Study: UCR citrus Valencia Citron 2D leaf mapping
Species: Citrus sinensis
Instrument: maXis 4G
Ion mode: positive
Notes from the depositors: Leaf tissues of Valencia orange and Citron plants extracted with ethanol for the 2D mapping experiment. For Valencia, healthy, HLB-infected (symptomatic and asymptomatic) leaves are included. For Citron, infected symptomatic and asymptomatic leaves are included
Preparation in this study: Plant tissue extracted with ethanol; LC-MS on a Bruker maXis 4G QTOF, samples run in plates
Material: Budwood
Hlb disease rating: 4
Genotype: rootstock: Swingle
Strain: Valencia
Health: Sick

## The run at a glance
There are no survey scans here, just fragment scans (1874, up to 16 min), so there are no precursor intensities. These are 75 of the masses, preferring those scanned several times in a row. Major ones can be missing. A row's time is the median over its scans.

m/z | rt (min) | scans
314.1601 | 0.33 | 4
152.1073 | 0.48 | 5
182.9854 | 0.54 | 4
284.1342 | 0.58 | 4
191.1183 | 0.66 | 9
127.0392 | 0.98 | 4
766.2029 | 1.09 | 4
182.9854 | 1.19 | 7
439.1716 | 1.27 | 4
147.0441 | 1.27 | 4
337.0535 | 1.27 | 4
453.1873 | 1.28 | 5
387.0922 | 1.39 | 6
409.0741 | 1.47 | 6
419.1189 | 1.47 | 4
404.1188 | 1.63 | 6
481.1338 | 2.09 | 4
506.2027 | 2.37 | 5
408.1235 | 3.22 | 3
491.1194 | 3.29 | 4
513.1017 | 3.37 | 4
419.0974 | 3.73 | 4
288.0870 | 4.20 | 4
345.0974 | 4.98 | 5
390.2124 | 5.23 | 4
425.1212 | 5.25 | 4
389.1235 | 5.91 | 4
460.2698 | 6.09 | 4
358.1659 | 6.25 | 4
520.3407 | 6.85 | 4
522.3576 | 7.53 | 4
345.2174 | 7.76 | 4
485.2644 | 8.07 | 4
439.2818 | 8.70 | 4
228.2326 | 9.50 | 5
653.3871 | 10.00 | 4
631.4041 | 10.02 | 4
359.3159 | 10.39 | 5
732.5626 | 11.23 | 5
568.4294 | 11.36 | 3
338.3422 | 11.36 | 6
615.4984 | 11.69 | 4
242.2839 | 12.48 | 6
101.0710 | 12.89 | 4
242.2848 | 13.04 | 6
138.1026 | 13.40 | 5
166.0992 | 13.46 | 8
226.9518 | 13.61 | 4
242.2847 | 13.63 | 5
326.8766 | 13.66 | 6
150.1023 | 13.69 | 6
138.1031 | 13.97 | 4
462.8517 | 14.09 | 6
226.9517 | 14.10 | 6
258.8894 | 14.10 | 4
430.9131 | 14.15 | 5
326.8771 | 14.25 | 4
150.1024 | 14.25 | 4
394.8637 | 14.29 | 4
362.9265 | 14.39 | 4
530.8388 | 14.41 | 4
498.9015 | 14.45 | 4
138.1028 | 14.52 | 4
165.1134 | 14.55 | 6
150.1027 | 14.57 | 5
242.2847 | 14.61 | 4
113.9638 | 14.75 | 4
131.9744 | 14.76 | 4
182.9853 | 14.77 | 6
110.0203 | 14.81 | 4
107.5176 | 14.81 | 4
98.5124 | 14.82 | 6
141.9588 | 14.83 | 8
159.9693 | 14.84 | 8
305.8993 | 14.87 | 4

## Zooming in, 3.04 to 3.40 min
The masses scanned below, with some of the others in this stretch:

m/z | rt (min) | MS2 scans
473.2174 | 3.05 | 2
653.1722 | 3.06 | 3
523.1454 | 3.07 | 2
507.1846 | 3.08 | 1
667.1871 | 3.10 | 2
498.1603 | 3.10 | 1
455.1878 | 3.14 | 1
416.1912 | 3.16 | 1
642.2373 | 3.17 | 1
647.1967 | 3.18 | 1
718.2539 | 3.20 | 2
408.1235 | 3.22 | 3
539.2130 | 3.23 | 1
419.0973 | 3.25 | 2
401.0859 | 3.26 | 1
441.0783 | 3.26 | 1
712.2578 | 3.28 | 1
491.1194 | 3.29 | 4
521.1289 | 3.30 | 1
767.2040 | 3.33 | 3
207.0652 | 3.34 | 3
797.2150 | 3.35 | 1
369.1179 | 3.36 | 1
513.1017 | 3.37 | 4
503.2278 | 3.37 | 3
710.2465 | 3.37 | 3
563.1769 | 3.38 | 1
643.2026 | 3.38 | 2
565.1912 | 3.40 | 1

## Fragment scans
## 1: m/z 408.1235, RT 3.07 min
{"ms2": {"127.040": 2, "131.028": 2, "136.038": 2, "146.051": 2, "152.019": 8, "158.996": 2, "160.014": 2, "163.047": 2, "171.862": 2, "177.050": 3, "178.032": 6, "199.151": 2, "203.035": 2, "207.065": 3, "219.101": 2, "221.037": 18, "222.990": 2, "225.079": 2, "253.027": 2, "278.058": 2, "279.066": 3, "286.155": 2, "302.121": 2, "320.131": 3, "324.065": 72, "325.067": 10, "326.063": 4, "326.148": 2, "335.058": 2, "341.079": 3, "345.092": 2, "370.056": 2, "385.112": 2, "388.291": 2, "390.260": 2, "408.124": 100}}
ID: Ion C18H22N3O6S+, likely [M+H]+ of C18H21N3O6S; structure open. A better scan would help confirm this. (p = 0.85)

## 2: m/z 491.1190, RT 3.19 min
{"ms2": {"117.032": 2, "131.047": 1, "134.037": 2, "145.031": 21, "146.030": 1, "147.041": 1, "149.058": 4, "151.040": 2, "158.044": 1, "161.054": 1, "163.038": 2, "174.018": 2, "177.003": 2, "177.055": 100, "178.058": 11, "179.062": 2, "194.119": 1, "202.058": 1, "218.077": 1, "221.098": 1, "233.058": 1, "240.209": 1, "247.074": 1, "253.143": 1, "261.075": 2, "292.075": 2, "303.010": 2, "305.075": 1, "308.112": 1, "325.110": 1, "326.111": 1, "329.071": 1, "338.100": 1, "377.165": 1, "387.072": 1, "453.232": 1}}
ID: Ion formula C23H23O12+; adduct and structure open. A better scan would help confirm this. (p = 0.94)

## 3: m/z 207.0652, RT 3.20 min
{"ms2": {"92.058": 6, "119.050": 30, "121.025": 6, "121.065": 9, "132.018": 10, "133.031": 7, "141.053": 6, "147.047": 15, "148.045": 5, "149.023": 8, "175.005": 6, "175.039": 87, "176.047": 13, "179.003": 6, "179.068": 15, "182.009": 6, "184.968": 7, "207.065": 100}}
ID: Losses from the precursor: CH4O to 175.039. [M+H-H2O]+ of C11H12O5; best candidate, uncertain: Sinapic acid, COc1cc(C=CC(=O)O)cc(OC)c1O. A better scan would help confirm this. (p = 0.61).
Chance of each structure for C11H12O5 [M+H-H2O]+: Sinapic acid, COc1cc(C=CC(=O)O)cc(OC)c1O 0.61; not listed 0.39

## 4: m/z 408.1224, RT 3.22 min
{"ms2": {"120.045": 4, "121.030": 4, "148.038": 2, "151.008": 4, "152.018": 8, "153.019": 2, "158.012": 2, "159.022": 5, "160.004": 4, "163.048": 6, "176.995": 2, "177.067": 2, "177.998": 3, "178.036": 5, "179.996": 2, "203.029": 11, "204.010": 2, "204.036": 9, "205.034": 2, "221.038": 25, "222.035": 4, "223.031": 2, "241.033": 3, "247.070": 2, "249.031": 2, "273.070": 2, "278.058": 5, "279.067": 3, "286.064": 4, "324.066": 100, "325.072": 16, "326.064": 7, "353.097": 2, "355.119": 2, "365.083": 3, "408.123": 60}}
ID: Ion C18H22N3O6S+, likely [M+H]+ of C18H21N3O6S; structure open. (p = 0.90) Class: Carboxylic acids and derivatives.

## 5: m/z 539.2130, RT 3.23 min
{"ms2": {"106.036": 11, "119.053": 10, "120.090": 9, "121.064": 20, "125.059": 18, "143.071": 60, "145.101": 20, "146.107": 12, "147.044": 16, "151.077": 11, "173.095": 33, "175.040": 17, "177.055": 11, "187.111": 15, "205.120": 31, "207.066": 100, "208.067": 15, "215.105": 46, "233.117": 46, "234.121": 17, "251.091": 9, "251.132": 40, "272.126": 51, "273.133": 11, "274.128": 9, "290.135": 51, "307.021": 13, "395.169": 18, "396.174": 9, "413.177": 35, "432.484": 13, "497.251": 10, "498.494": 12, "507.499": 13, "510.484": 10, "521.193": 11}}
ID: Ion formula probably C26H35O12+. A better scan would help confirm this. (p = 0.70)

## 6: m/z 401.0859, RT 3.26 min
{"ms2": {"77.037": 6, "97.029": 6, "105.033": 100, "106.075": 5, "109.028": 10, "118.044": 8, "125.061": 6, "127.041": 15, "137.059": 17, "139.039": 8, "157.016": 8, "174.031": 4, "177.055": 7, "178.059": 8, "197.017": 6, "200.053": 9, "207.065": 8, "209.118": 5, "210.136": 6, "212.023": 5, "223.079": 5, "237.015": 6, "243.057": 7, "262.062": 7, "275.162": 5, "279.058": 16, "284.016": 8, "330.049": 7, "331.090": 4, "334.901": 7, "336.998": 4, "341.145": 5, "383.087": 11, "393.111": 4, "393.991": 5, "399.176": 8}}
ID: Ion formula probably C20H17O9+. This ion alone may not settle the call. (p = 0.67)

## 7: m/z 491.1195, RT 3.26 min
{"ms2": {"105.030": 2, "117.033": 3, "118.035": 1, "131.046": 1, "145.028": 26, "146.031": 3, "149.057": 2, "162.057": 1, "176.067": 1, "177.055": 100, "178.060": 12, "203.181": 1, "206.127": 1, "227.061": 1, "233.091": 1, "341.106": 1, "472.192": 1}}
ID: Ion formula C23H23O12+; adduct and structure open. A better scan would help confirm this. (p = 0.94)

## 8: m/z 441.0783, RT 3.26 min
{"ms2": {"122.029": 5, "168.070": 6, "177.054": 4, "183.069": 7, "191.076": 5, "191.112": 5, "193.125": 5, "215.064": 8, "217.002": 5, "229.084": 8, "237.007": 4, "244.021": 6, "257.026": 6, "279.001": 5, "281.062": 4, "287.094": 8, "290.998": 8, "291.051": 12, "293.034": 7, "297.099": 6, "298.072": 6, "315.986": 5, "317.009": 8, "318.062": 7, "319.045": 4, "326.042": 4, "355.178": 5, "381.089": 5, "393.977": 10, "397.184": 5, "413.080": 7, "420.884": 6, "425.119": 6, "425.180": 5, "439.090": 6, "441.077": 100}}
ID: Ion formula C20H18NaO10+; adduct and structure open. This ion alone may not settle the call.

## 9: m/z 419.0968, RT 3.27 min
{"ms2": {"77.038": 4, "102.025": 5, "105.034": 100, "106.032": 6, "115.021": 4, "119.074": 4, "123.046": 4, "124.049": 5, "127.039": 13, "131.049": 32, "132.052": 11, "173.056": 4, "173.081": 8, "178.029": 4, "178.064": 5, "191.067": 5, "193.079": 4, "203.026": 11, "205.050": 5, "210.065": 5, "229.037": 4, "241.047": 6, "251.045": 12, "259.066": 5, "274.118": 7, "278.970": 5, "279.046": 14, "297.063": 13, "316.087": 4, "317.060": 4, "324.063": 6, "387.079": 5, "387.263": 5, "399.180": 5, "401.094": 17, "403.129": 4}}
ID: Ion formula C20H19O10+; adduct and structure open. (p = 0.97) Class: Organooxygen compounds. A better scan would help confirm this.

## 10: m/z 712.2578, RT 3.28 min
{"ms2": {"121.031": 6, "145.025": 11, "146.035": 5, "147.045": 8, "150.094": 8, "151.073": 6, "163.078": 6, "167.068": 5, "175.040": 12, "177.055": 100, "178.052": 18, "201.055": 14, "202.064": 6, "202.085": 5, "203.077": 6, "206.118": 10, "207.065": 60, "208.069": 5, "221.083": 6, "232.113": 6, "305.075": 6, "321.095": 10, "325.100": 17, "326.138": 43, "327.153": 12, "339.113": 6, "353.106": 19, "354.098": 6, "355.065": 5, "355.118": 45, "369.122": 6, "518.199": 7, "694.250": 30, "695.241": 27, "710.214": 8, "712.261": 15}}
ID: Losses from the precursor: H2O to 694.250. Ion C36H42NO14+, likely [M+H]+ of C36H41NO14; structure open. A better scan would help confirm this. (p = 0.79)

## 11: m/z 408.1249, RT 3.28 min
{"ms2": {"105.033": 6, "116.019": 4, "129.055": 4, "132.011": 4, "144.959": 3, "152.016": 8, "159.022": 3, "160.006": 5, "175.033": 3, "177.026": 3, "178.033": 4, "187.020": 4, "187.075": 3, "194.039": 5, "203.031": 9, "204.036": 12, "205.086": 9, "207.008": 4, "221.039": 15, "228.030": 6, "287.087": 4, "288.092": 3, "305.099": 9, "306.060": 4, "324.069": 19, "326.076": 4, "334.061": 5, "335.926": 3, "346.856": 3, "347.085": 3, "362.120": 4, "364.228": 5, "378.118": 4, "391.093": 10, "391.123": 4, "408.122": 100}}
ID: Losses from the precursor: CH2O2 to 362.120. Ion C18H22N3O6S+, likely [M+H]+ of C18H21N3O6S; structure open. A better scan would help confirm this. (p = 0.80)

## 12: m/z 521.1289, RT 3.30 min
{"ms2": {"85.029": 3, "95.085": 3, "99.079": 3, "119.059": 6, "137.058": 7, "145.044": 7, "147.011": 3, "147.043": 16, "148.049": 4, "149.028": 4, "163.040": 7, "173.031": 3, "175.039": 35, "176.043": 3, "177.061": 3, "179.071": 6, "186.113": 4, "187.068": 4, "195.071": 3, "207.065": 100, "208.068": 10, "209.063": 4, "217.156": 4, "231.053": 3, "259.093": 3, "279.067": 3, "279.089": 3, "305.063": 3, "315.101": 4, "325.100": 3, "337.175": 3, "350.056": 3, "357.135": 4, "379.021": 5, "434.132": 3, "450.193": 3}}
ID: Ion formula C24H25O13+; adduct and structure open. A better scan would help confirm this. (p = 0.97)

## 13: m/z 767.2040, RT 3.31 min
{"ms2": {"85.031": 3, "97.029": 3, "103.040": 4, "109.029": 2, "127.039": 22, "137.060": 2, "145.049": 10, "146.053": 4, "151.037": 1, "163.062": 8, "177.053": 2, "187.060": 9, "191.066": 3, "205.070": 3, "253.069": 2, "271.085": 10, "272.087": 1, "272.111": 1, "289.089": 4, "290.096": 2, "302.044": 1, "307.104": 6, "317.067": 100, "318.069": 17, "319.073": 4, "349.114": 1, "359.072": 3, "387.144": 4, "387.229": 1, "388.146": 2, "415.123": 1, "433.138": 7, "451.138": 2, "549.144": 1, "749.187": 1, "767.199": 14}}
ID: Ion C34H39O20+, likely [M+H]+ of C34H38O20; structure open. (p = 0.86).
Chance of each structure for C34H38O20 [M+H]+: COc1cc(-c2oc3cc(O)cc(O)c3c(=O)c2OC2OC(COC(=O)CC(C)(O)CC(=O)O)C(O)C(O)C2OC2OC(C)C(=O)C(O)C2O)ccc1O (in silico) 0.11; not listed 0.89

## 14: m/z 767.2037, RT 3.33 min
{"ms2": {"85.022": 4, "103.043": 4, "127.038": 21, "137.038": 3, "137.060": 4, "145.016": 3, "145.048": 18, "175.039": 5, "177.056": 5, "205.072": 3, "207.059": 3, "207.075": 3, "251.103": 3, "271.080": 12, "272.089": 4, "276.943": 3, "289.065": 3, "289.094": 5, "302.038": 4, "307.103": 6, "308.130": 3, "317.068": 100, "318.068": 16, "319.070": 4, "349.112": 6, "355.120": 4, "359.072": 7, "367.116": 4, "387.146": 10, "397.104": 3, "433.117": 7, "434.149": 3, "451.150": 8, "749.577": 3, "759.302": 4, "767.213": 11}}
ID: Ion formula probably C34H39O20+. A better scan would help confirm this.

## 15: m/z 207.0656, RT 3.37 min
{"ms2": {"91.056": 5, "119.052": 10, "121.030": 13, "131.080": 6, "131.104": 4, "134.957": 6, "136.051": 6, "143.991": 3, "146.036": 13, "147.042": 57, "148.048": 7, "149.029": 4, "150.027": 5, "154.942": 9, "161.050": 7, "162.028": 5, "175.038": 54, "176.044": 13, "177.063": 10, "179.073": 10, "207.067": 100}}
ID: Ion formula C11H11O4+; adduct and structure open. A better scan would help confirm this.

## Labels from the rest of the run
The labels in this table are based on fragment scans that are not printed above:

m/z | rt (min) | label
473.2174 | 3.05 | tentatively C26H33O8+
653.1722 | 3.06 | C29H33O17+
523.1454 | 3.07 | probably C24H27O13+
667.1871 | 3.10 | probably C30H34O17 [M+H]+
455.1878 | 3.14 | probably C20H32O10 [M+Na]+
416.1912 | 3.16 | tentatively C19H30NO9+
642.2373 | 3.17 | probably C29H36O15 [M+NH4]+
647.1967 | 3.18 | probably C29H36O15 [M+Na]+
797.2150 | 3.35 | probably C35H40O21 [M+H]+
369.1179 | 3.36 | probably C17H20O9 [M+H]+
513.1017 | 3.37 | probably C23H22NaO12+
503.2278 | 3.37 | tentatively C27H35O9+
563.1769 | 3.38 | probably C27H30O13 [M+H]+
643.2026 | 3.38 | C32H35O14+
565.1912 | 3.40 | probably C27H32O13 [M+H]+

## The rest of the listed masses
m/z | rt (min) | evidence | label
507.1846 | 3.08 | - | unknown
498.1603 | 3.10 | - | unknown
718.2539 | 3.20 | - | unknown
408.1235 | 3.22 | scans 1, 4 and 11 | probably C18H21N3O6S [M+H]+
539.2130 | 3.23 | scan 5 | tentatively C26H35O12+
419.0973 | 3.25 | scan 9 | probably C20H19O10+
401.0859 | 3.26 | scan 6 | tentatively C20H17O9+
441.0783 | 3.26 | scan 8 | probably C20H18NaO10+
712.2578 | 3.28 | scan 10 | probably C36H41NO14 [M+H]+
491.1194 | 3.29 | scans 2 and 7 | probably C23H23O12+
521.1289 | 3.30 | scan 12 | probably C24H25O13+
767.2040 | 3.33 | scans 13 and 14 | probably C34H38O20 [M+H]+
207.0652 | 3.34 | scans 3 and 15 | tentatively Sinapic acid, C11H12O5 [M+H-H2O]+
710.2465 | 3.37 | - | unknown